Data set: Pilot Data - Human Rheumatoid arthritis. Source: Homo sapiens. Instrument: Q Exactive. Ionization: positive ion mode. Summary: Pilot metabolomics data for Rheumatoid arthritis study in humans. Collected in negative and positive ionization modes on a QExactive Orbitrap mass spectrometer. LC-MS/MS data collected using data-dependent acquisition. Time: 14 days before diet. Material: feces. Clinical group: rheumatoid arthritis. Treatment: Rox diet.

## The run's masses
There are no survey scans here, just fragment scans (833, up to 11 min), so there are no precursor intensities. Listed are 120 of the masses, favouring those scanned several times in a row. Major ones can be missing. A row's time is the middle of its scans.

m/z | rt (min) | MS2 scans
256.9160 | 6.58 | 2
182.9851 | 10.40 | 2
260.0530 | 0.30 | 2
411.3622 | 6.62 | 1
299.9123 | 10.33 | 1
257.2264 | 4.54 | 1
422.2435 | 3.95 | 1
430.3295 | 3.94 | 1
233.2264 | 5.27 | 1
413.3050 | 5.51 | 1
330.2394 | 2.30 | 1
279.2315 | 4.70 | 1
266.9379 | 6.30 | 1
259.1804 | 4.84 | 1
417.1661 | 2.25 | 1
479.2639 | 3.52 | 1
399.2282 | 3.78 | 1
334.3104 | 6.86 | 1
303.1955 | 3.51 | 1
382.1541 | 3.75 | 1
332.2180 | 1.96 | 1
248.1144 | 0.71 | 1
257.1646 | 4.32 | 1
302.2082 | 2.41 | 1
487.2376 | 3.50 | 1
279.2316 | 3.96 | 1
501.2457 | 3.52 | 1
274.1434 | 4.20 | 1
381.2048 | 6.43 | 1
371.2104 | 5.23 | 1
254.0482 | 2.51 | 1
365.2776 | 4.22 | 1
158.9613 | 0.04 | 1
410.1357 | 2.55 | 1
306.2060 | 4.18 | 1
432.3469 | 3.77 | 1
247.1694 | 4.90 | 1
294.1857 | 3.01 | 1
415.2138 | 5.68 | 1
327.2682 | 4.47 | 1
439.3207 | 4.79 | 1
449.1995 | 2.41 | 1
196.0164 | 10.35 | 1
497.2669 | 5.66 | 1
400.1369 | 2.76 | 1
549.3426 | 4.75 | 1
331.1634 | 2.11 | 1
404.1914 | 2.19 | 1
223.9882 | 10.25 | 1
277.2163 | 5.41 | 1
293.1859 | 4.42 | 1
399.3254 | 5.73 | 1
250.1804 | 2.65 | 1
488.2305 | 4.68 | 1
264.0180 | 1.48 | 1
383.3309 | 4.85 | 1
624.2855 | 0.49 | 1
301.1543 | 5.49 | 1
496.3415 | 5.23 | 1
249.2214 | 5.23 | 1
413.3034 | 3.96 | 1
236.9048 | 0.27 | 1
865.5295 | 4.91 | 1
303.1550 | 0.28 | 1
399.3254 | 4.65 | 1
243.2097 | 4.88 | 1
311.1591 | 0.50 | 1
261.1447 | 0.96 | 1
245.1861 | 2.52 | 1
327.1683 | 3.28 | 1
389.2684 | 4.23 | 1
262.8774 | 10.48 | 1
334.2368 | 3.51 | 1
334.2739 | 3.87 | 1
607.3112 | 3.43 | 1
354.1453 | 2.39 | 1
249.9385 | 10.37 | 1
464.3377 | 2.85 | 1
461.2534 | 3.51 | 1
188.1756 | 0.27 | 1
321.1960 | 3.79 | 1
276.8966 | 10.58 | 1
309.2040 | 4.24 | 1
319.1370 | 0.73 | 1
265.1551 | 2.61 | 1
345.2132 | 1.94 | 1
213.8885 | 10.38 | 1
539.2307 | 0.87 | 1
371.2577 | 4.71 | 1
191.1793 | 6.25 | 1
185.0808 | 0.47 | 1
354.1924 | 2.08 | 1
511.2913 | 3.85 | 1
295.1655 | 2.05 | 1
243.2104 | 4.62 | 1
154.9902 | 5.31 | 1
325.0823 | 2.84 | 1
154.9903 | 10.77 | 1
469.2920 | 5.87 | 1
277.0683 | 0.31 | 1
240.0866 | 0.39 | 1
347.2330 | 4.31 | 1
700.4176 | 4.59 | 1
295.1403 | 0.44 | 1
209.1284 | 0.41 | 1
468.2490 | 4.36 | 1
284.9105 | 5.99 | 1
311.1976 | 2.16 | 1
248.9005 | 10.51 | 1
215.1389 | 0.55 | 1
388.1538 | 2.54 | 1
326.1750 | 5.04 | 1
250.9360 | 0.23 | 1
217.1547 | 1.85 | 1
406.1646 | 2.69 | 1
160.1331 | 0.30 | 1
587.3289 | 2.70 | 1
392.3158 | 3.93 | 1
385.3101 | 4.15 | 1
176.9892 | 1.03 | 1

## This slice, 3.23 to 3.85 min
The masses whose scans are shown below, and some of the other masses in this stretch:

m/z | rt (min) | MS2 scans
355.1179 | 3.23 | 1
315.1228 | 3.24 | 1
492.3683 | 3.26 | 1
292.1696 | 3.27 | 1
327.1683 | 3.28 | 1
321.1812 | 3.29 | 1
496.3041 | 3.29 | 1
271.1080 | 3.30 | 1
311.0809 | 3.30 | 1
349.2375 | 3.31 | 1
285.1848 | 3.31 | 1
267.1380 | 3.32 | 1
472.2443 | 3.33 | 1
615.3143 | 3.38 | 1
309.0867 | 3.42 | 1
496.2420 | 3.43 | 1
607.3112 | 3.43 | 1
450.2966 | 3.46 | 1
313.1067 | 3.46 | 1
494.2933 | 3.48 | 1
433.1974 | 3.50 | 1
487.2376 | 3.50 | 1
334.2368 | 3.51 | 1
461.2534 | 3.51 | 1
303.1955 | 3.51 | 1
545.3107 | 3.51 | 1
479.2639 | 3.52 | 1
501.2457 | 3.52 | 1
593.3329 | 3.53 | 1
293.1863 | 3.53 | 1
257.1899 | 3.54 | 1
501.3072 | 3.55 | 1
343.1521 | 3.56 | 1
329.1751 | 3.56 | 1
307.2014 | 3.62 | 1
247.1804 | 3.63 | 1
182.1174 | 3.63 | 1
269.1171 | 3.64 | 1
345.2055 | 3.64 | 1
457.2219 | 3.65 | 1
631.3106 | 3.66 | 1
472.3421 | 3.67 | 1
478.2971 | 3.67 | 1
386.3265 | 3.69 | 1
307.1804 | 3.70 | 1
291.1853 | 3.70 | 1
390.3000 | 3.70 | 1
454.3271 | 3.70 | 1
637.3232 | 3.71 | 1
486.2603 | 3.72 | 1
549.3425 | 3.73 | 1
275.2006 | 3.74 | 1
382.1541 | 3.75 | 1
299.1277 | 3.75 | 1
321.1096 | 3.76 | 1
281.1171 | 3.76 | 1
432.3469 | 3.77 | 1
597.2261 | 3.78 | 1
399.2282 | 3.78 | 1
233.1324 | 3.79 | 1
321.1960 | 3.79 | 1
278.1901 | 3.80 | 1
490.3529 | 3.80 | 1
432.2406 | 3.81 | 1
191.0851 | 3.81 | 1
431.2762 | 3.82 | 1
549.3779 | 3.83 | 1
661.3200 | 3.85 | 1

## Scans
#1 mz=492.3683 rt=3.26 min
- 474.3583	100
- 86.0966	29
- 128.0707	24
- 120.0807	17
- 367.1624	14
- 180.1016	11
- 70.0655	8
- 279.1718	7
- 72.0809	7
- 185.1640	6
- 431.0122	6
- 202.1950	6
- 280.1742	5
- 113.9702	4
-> Ion formula probably C29H50NO5+.
Peaks: m/z 70.0655 C4H8N+; m/z 72.0809 C4H10N+; m/z 86.0966 C5H12N+; m/z 120.0807 C8H10N+; m/z 128.0707 C6H10NO2+; m/z 180.1016 C10H14NO2+; m/z 474.3583 C29H48NO4+

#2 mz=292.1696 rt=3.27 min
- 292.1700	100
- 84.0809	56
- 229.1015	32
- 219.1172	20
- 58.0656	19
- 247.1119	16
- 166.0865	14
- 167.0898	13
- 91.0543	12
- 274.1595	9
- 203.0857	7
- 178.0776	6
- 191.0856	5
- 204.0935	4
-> Ion C20H22NO+, likely [M+H]+ of C20H21NO; structure open. Class: Dibenzocycloheptenes.
Peaks: m/z 58.0656 C3H8N+; m/z 84.0809 C5H10N+; m/z 91.0543 C7H7+; m/z 178.0776 C14H10+•; m/z 191.0856 C15H11+; m/z 203.0857 C16H11+; m/z 219.1172 C17H15+; m/z 229.1015 C18H13+; m/z 247.1119 C18H15O+; m/z 274.1595 C20H20N+; m/z 292.1700 precursor
Chance of each structure for C20H21NO [M+H]+: CN(C)CCC=C1c2ccccc2C2OC2c2ccccc21: 0.24; CN(C)CCC=C1c2ccccc2CC(=O)c2ccccc21 (in silico): 0.14; not listed: 0.62

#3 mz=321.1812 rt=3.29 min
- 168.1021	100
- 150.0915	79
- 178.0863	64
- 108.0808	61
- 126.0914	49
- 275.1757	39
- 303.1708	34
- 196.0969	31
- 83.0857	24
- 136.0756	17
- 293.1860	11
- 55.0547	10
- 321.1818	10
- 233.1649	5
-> Ion C17H25N2O4+, likely [M+H]+ of C17H24N2O4; structure open.
Peaks: m/z 55.0547 C4H7+; m/z 83.0857 C6H11+; m/z 108.0808 C7H10N+; m/z 126.0914 C7H12NO+; m/z 136.0756 C8H10NO+; m/z 150.0915 C9H12NO+; m/z 168.1021 C9H14NO2+; m/z 178.0863 C10H12NO2+; m/z 196.0969 C10H14NO3+; m/z 233.1649 C14H21N2O+; m/z 275.1757 C16H23N2O2+; m/z 293.1860 C16H25N2O3+; m/z 303.1708 C17H23N2O3+; m/z 321.1818 precursor

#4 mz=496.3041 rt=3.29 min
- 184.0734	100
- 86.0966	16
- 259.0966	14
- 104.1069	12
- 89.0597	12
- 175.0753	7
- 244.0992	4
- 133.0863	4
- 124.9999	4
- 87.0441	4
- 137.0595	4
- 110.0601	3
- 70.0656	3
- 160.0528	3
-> Probably PC 15:0, C23H46NO8P, as [M+H]+.
Peaks: m/z 86.0966 C5H12N+; m/z 89.0597 C4H9O2+; m/z 104.1069 C5H14NO+; m/z 175.0753 C11H11O2+; m/z 184.0734 C5H15NO4P+; m/z 259.0966 C15H15O4+

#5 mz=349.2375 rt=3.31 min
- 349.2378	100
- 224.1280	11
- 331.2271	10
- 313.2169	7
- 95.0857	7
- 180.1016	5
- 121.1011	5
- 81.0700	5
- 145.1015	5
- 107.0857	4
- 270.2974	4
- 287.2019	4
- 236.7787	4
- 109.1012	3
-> Ion C21H33O4+, likely [M+H]+ of C21H32O4; structure open.
Peaks: m/z 81.0700 C6H9+; m/z 95.0857 C7H11+; m/z 107.0857 C8H11+; m/z 109.1012 C8H13+; m/z 121.1011 C9H13+; m/z 145.1015 C11H13+; m/z 313.2169 C21H29O2+; m/z 331.2271 C21H31O3+; m/z 349.2378 precursor
Chance of each structure for C21H32O4 [M+H]+: Alfadolone, CC12CC(=O)C3C(CCC4CC(O)CCC43C)C1CCC2C(=O)CO: 0.34; CC(=O)C1(O)CCC2C3CCC4CC(O)CCC4(C)C3C(=O)CC21C: 0.21; CC12CCC(O)CC1CCC1C2C(=O)CC2(C)C1CCC21OCCO1: 0.14; CCC1(O)CC(O)C2C3CCC4CC(=O)C=C(O)C4(C)C3CCC21C: 0.08; not listed: 0.23

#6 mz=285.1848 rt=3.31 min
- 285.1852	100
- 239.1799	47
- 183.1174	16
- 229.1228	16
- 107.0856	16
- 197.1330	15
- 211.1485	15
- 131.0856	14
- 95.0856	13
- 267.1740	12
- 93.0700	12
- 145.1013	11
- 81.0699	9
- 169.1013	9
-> Ion formula C19H25O2+; adduct and structure open.
Peaks: m/z 81.0699 C6H9+; m/z 93.0700 C7H9+; m/z 95.0856 C7H11+; m/z 107.0856 C8H11+; m/z 131.0856 C10H11+; m/z 145.1013 C11H13+; m/z 169.1013 C13H13+; m/z 183.1174 C14H15+; m/z 197.1330 C15H17+; m/z 211.1485 C16H19+; m/z 229.1228 C15H17O2+; m/z 239.1799 C18H23+; m/z 267.1740 C19H23O+; m/z 285.1852 precursor

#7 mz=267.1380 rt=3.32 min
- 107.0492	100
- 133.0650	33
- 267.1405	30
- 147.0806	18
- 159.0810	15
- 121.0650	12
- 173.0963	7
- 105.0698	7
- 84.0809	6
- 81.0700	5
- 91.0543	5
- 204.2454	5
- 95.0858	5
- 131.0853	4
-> Ion formula C18H19O2+; adduct and structure open.
Peaks: m/z 81.0700 C6H9+; m/z 91.0543 C7H7+; m/z 95.0858 C7H11+; m/z 105.0698 C8H9+; m/z 107.0492 C7H7O+; m/z 121.0650 C8H9O+; m/z 131.0853 C10H11+; m/z 133.0650 C9H9O+; m/z 147.0806 C10H11O+; m/z 159.0810 C11H11O+; m/z 173.0963 C12H13O+; m/z 267.1405 precursor

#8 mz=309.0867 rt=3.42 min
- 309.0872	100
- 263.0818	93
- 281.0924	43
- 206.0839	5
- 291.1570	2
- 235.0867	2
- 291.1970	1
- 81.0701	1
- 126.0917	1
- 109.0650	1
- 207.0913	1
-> [M+H]+ of C17H12N2O4, probably Flazin, O=C(O)c1cc2c([nH]c3ccccc32)c(-c2ccc(CO)o2)n1.
Peaks: m/z 263.0818 C16H11N2O2+; m/z 281.0924 C16H13N2O3+; m/z 309.0872 precursor
Chance of each structure for C17H12N2O4 [M+H]+: Flazin, O=C(O)c1cc2c([nH]c3ccccc32)c(-c2ccc(CO)o2)n1: 0.76; not listed: 0.24

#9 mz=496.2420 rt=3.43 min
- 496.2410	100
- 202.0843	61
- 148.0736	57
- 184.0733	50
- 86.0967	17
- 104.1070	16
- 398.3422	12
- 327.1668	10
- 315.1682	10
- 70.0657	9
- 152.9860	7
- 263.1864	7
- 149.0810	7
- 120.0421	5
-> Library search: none. Ranked ion formulas (unconfirmed): C23H40NNaO7P+, score 0.42. Small ions: 149.0810 C6H13O4+, 104.1070 C5H14NO+, 86.0967 C5H12N+. Often a marker: 104.1070 (choline); isomers are possible.

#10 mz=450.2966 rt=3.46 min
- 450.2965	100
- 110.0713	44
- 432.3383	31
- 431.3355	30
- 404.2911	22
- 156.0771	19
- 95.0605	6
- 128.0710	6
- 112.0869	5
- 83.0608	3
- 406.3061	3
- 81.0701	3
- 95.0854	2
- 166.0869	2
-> Ion C24H40N3O5+, likely [M+H]+ of C24H39N3O5; structure open. Class: Carboxylic acids and derivatives. This scan alone may not settle the call.
Peaks: m/z 81.0701 C6H9+; m/z 83.0608 C4H7N2+; m/z 95.0605 C5H7N2+; m/z 95.0854 C7H11+; m/z 110.0713 C5H8N3+; m/z 112.0869 C5H10N3+; m/z 128.0710 C6H10NO2+; m/z 156.0771 C6H10N3O2+; m/z 166.0869 C9H12NO2+; m/z 404.2911 C23H38N3O3+; m/z 406.3061 C23H40N3O3+; m/z 450.2965 precursor

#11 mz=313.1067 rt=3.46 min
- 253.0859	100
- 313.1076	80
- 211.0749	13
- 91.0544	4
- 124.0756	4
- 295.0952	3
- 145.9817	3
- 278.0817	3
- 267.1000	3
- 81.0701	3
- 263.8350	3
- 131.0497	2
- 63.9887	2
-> Ion formula probably C18H17O5+.
Peaks: m/z 211.0749 C14H11O2+; m/z 253.0859 C16H13O3+; m/z 313.1076 precursor

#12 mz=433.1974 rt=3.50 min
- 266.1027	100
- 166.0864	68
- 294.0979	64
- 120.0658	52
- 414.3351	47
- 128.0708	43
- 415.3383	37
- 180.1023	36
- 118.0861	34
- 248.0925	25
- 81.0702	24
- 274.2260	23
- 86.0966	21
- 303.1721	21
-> Ion formula C22H29N2O7+; adduct and structure open. This scan alone may not settle the call.
Peaks: m/z 81.0702 C6H9+; m/z 86.0966 C5H12N+; m/z 118.0861 C5H12NO2+; m/z 120.0658 C4H10NO3+; m/z 128.0708 C6H10NO2+; m/z 166.0864 C9H12NO2+; m/z 180.1023 C10H14NO2+; m/z 248.0925 C13H14NO4+; m/z 266.1027 C13H16NO5+; m/z 294.0979 C14H16NO6+

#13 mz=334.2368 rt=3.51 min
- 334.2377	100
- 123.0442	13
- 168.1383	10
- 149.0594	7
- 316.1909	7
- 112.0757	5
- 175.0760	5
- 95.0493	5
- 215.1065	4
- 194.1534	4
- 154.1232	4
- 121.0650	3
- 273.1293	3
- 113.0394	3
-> Ion formula probably C20H32NO3+. This scan alone may not settle the call.
Peaks: m/z 95.0493 C6H7O+; m/z 112.0757 C6H10NO+; m/z 113.0394 C9H5+; m/z 121.0650 C8H9O+; m/z 123.0442 C7H7O2+; m/z 149.0594 C9H9O2+; m/z 154.1232 C9H16NO+; m/z 168.1383 C10H18NO+; m/z 175.0760 C11H11O2+; m/z 194.1534 C12H20NO+; m/z 334.2377 precursor

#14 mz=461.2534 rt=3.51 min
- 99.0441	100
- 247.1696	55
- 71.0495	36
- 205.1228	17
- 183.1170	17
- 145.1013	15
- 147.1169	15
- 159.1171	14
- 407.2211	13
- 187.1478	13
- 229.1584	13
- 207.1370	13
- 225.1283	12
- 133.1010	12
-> Ion C26H37O7+, likely [M+H]+ of C26H36O7; structure open.
Peaks: m/z 71.0495 C4H7O+; m/z 99.0441 C5H7O2+; m/z 133.1010 C10H13+; m/z 145.1013 C11H13+; m/z 147.1169 C11H15+; m/z 159.1171 C12H15+; m/z 183.1170 C14H15+; m/z 187.1478 C14H19+; m/z 205.1228 C13H17O2+; m/z 207.1370 C13H19O2+; m/z 225.1283 C16H17O+; m/z 229.1584 C16H21O+; m/z 247.1696 C16H23O2+; m/z 407.2211 C26H31O4+

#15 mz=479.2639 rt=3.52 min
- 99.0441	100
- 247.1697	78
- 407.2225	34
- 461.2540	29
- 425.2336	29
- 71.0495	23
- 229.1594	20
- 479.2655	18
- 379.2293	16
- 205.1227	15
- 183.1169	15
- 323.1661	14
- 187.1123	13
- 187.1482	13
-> Formula only (level 4): ion C26H39O8+; adduct uncertain.
Peaks: m/z 71.0495 C4H7O+; m/z 99.0441 C5H7O2+; m/z 183.1169 C14H15+; m/z 187.1123 C13H15O+; m/z 187.1482 C14H19+; m/z 205.1227 C13H17O2+; m/z 229.1594 C16H21O+; m/z 247.1697 C16H23O2+; m/z 407.2225 C26H31O4+; m/z 425.2336 C26H33O5+; m/z 461.2540 C26H37O7+; m/z 479.2655 precursor

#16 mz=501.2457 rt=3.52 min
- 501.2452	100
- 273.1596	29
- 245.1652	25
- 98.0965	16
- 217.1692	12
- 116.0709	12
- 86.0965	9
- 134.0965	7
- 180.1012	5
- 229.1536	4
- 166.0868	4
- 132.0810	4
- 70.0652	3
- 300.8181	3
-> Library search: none. No confident formula. Small ions: 166.0868 C9H12NO2+, 134.0965 C9H12N+, 132.0810 C9H10N+, 116.0709 C5H10NO2+, 98.0965 C6H12N+, 86.0965 C5H12N+, 70.0652 C4H8N+. Often a marker: 86.0965 (leucine or isoleucine immonium); isomers are possible.

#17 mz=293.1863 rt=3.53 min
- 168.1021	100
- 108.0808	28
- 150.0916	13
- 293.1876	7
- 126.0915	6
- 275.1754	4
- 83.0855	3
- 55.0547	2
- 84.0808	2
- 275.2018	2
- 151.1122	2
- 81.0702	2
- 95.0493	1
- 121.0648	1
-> Ion formula C16H25N2O3+; adduct and structure open.
Peaks: m/z 108.0808 C7H10N+; m/z 126.0915 C7H12NO+; m/z 150.0916 C9H12NO+; m/z 168.1021 C9H14NO2+; m/z 275.1754 C16H23N2O2+; m/z 293.1876 precursor

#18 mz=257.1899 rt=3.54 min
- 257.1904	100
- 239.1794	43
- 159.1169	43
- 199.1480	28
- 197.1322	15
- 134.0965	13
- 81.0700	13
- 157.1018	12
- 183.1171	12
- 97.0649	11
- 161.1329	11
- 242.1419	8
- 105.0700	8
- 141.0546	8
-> Ion formula C18H25O+; adduct and structure open.
Peaks: m/z 81.0700 C6H9+; m/z 97.0649 C6H9O+; m/z 105.0700 C8H9+; m/z 157.1018 C12H13+; m/z 159.1169 C12H15+; m/z 161.1329 C12H17+; m/z 183.1171 C14H15+; m/z 197.1322 C15H17+; m/z 199.1480 C15H19+; m/z 239.1794 C18H23+; m/z 257.1904 precursor

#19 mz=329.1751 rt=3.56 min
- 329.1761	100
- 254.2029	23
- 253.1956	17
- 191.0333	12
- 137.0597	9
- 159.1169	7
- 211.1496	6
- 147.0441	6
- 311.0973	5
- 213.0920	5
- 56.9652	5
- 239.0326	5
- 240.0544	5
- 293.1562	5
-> Ion C20H25O4+, likely [M+H]+ of C20H24O4; structure open. This scan alone may not settle the call.
Peaks: m/z 137.0597 C8H9O2+; m/z 147.0441 C9H7O2+; m/z 159.1169 C12H15+; m/z 191.0333 C10H7O4+; m/z 213.0920 C14H13O2+; m/z 329.1761 precursor

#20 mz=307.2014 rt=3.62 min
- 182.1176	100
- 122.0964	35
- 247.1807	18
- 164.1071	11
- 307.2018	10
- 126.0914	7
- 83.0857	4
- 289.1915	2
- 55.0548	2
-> Ion formula probably C17H27N2O3+.
Peaks: m/z 83.0857 C6H11+; m/z 122.0964 C8H12N+; m/z 126.0914 C7H12NO+; m/z 164.1071 C10H14NO+; m/z 182.1176 C10H16NO2+; m/z 247.1807 C15H23N2O+; m/z 307.2018 precursor

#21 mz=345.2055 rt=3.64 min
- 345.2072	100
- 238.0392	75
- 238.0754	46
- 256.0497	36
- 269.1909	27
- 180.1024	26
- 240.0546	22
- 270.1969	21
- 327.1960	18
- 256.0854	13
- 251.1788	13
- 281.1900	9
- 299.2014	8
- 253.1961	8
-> Ion formula C21H29O4+; adduct and structure open. This scan alone may not settle the call. Some main peaks are unassigned, so the spectrum may be mixed.

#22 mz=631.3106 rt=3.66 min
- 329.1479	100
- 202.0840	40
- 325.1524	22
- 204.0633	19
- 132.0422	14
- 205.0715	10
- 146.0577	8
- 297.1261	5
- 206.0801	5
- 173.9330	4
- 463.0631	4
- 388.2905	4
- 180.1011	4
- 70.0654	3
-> Ion formula probably C33H44N4NaO7+.
Peaks: m/z 132.0422 C6H7NNaO+; m/z 146.0577 C7H9NNaO+; m/z 202.0840 C10H13NNaO2+; m/z 204.0633 C9H11NNaO3+; m/z 325.1524 C17H22N2NaO3+; m/z 329.1479 C16H22N2NaO4+
Chance of each structure for C33H44N4O7 [M+Na]+: CCC1=C(C)C(Cc2[nH]c(Cc3[nH]c(CC4NC(=O)C(C)=C4CCO)c(C)c3CCC(=O)O)c(CCC(=O)O)c2C)NC1=O: 0.25; not listed: 0.75

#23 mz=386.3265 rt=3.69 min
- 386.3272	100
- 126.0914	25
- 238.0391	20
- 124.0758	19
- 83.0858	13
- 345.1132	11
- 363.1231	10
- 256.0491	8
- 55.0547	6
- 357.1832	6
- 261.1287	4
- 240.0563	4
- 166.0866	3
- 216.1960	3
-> Ion formula probably C22H44NO4+.
Peaks: m/z 55.0547 C4H7+; m/z 83.0858 C6H11+; m/z 124.0758 C7H10NO+; m/z 126.0914 C7H12NO+; m/z 166.0866 C9H12NO2+; m/z 216.1960 C12H26NO2+; m/z 386.3272 precursor

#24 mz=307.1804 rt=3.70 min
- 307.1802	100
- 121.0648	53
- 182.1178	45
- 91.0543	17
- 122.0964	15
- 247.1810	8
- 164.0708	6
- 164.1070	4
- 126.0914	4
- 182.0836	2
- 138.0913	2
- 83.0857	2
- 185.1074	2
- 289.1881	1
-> Tentatively Lepidiline C, COc1cccc(C[n+]2cn(Cc3ccccc3)c(C)c2C)c1 or a related isomer (C20H23N2O, [M]+).
Peaks: m/z 91.0543 C7H7+; m/z 121.0648 C8H9O+; m/z 122.0964 C8H12N+; m/z 126.0914 C7H12NO+; m/z 164.1070 C10H14NO+; m/z 307.1802 precursor
Chance of each structure for C20H23N2O [M]+: Lepidiline C, COc1cccc(C[n+]2cn(Cc3ccccc3)c(C)c2C)c1: 0.37; not listed: 0.63

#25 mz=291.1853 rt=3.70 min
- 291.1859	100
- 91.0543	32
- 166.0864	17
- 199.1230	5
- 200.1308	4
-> Tentatively 1,3-dibenzyl-2,4,5-trimethyl-1H-imidazol-3-ium, Cc1c(C)[n+](Cc2ccccc2)c(C)n1Cc1ccccc1 (C20H23N2, [M]+).
Peaks: m/z 91.0543 C7H7+; m/z 199.1230 C13H15N2+; m/z 200.1308 C13H16N2+•; m/z 291.1859 precursor
Chance of each structure for C20H23N2 [M]+: 1,3-dibenzyl-2,4,5-trimethyl-1H-imidazol-3-ium, Cc1c(C)[n+](Cc2ccccc2)c(C)n1Cc1ccccc1: 0.61; not listed: 0.39

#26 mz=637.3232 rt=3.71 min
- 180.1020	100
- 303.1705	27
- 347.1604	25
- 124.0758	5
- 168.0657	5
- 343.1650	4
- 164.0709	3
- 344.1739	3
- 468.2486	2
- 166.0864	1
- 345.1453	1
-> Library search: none. Ranked ion formulas (unconfirmed): C34H45N4O8+, score 0.17. Small ions: 168.0657 C8H10NO3+, 124.0758 C7H10NO+.

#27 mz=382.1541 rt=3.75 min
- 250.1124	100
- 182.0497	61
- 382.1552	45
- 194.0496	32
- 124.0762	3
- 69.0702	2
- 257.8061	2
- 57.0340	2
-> [M+H]+ of C16H23N5O4S, probably CSc1nc(NCC=C(C)C)c2ncn(C3OC(CO)C(O)C3O)c2n1. Class: Purine nucleosides.
Peaks: m/z 182.0497 C6H8N5S+; m/z 194.0496 C7H8N5S+; m/z 250.1124 C11H16N5S+; m/z 382.1552 precursor
Chance of each structure for C16H23N5O4S [M+H]+: CSc1nc(NCC=C(C)C)c2ncn(C3OC(CO)C(O)C3O)c2n1: 0.78; not listed: 0.22

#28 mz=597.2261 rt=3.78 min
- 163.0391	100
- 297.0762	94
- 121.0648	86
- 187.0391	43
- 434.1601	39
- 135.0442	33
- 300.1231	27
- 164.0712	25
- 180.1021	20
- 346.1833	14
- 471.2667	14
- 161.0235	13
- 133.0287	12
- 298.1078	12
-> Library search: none. No confident formula. Small ions: 121.0648 C8H9O+.

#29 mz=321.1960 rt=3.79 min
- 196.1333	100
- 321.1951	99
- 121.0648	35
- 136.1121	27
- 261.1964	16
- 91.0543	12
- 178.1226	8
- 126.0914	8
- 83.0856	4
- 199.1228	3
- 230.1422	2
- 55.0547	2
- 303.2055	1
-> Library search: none. No confident formula. Small ions: 136.1121 C9H14N+, 126.0914 C7H12NO+, 121.0648 C8H9O+, 91.0543 C7H7+.

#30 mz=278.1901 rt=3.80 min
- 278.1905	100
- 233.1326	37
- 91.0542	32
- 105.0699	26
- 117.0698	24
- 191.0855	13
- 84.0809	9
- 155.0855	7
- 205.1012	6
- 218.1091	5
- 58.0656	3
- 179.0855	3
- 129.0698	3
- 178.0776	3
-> [M+H]+ of Amitriptyline (C20H23N); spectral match. C1(=CCCN(C)C)c2ccccc2CCc2ccccc21. Class: Dibenzocycloheptenes.
Peaks: m/z 58.0656 C3H8N+ dimethyliminium; m/z 84.0809 C5H10N+; m/z 91.0542 C7H7+ benzyl/tropylium; m/z 105.0699 C8H9+; m/z 117.0698 C9H9+; m/z 129.0698 C10H9+; m/z 155.0855 C12H11+; m/z 179.0855 C14H11+; m/z 191.0855 C15H11+; m/z 205.1012 C16H13+; m/z 218.1091 C17H14+•; m/z 233.1326 C18H17+; m/z 278.1905 precursor

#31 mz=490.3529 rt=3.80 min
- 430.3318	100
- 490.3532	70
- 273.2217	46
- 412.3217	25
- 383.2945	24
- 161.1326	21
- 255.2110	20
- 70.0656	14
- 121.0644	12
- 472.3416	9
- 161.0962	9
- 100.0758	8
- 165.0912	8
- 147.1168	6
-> Ion formula C29H48NO5+; adduct and structure open. Class: Steroids and steroid derivatives.
Peaks: m/z 70.0656 C4H8N+; m/z 100.0758 C5H10NO+; m/z 121.0644 C8H9O+; m/z 147.1168 C11H15+; m/z 161.0962 C11H13O+; m/z 161.1326 C12H17+; m/z 165.0912 C10H13O2+; m/z 255.2110 C19H27+; m/z 273.2217 C19H29O+; m/z 383.2945 C26H39O2+; m/z 412.3217 C27H42NO2+; m/z 430.3318 C27H44NO3+; m/z 472.3416 C29H46NO4+; m/z 490.3532 precursor

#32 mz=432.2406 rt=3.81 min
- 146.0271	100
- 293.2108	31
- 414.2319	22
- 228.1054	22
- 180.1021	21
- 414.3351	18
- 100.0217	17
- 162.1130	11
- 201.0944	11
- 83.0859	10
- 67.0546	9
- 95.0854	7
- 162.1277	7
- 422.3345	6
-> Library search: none. Ranked ion formulas (unconfirmed): C21H38NO6S+, score 0.60. Top candidate: [M+H]+ of C21H37NO6S. If C21H38NO6S+: assigned product ions: 414.2319 C21H36NO5S+, 293.2108 C18H29O3+, 228.1054 C11H18NO2S+, 201.0944 C10H17O2S+, 180.1021 C10H14NO2+, 162.1277 C11H16N+, 162.1130 C7H16NO3+, 146.0271 C5H8NO2S+, 100.0217 C4H6NS+, 95.0854 C7H11+, 83.0859 C6H11+, 67.0546 C5H7+.

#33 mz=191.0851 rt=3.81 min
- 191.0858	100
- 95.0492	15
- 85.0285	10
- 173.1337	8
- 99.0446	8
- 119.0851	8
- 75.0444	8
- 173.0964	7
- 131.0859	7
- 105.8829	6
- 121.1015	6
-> Ion formula C15H11+; adduct and structure open. May be an in-source fragment.

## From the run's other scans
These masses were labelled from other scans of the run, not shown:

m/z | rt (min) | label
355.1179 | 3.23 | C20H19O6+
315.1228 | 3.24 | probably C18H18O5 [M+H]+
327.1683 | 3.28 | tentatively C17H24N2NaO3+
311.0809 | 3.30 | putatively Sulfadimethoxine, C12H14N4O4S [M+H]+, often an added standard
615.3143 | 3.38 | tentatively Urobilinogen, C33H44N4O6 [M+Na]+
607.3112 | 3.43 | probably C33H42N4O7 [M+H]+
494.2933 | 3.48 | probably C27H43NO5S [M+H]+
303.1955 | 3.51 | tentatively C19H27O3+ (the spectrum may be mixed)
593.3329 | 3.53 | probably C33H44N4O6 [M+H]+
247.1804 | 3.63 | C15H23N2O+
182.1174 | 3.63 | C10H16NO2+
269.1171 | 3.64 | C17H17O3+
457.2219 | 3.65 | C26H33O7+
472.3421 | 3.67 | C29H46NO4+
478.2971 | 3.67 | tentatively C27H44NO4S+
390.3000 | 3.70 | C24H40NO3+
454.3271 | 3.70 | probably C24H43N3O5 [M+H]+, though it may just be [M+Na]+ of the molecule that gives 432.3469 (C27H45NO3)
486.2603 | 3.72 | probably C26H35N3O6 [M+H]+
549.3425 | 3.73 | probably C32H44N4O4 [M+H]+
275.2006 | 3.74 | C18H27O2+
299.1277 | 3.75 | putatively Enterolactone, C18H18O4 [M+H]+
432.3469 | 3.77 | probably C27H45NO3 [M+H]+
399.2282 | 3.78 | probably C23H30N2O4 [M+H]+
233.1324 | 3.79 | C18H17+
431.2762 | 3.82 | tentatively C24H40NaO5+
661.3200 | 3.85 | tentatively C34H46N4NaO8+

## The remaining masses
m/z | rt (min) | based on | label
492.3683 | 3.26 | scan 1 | tentatively C29H50NO5+
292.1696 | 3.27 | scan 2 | probably C20H21NO [M+H]+
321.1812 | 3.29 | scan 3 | probably C17H24N2O4 [M+H]+
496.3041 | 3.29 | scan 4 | likely PC 15:0, C23H46NO8P [M+H]+
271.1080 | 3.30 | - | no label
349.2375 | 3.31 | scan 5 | probably C21H32O4 [M+H]+
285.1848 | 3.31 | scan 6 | C19H25O2+
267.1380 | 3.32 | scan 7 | C18H19O2+
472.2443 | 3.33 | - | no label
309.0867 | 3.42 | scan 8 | likely Flazin, C17H12N2O4 [M+H]+
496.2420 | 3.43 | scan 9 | no label
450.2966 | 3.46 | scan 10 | probably C24H39N3O5 [M+H]+
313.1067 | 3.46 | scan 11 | tentatively C18H17O5+
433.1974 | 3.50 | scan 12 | probably C22H29N2O7+
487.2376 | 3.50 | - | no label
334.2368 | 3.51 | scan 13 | tentatively C20H32NO3+
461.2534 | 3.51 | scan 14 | probably C26H36O7 [M+H]+
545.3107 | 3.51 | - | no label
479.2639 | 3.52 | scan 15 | C26H39O8+
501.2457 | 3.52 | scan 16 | no label
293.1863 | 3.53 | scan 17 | C16H25N2O3+
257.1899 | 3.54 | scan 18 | C18H25O+
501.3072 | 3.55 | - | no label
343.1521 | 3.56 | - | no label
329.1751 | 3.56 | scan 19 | probably C20H24O4 [M+H]+
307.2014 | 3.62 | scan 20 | tentatively C17H27N2O3+
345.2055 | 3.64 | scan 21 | probably C21H29O4+ (the spectrum may be mixed)
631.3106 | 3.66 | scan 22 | tentatively C33H44N4NaO7+
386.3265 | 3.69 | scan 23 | tentatively C22H44NO4+
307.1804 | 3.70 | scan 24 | tentatively Lepidiline C or an isomer, C20H23N2O [M]+
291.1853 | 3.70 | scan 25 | tentatively 1,3-dibenzyl-2,4,5-trimethyl-1H-imidazol-3-ium, C20H23N2 [M]+, usually a lab contaminant
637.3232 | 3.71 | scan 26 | no label
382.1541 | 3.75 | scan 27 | likely CSc1nc(NCC=C(C)C)c2ncn(C3OC(CO)C(O)C3O)c2n1, C16H23N5O4S [M+H]+
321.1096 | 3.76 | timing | probably [M+Na]+ of the molecule that gives 299.1277 (putatively Enterolactone)
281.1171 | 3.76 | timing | probably [M+H-H2O]+ of the molecule that gives 299.1277 (putatively Enterolactone)
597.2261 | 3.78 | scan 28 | no label
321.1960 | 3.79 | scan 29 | no label
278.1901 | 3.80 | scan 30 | putatively Amitriptyline, C20H23N [M+H]+
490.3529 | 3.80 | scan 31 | C29H48NO5+
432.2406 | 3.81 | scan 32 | no label
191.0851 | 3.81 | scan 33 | probably C15H11+
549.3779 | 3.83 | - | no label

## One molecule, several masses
- At 3.75 min, 3 masses probably come from one molecule, putatively Enterolactone (C18H18O4): 299.1277 [M+H]+, 321.1096 [M+Na]+ and 281.1171 [M+H-H2O]+.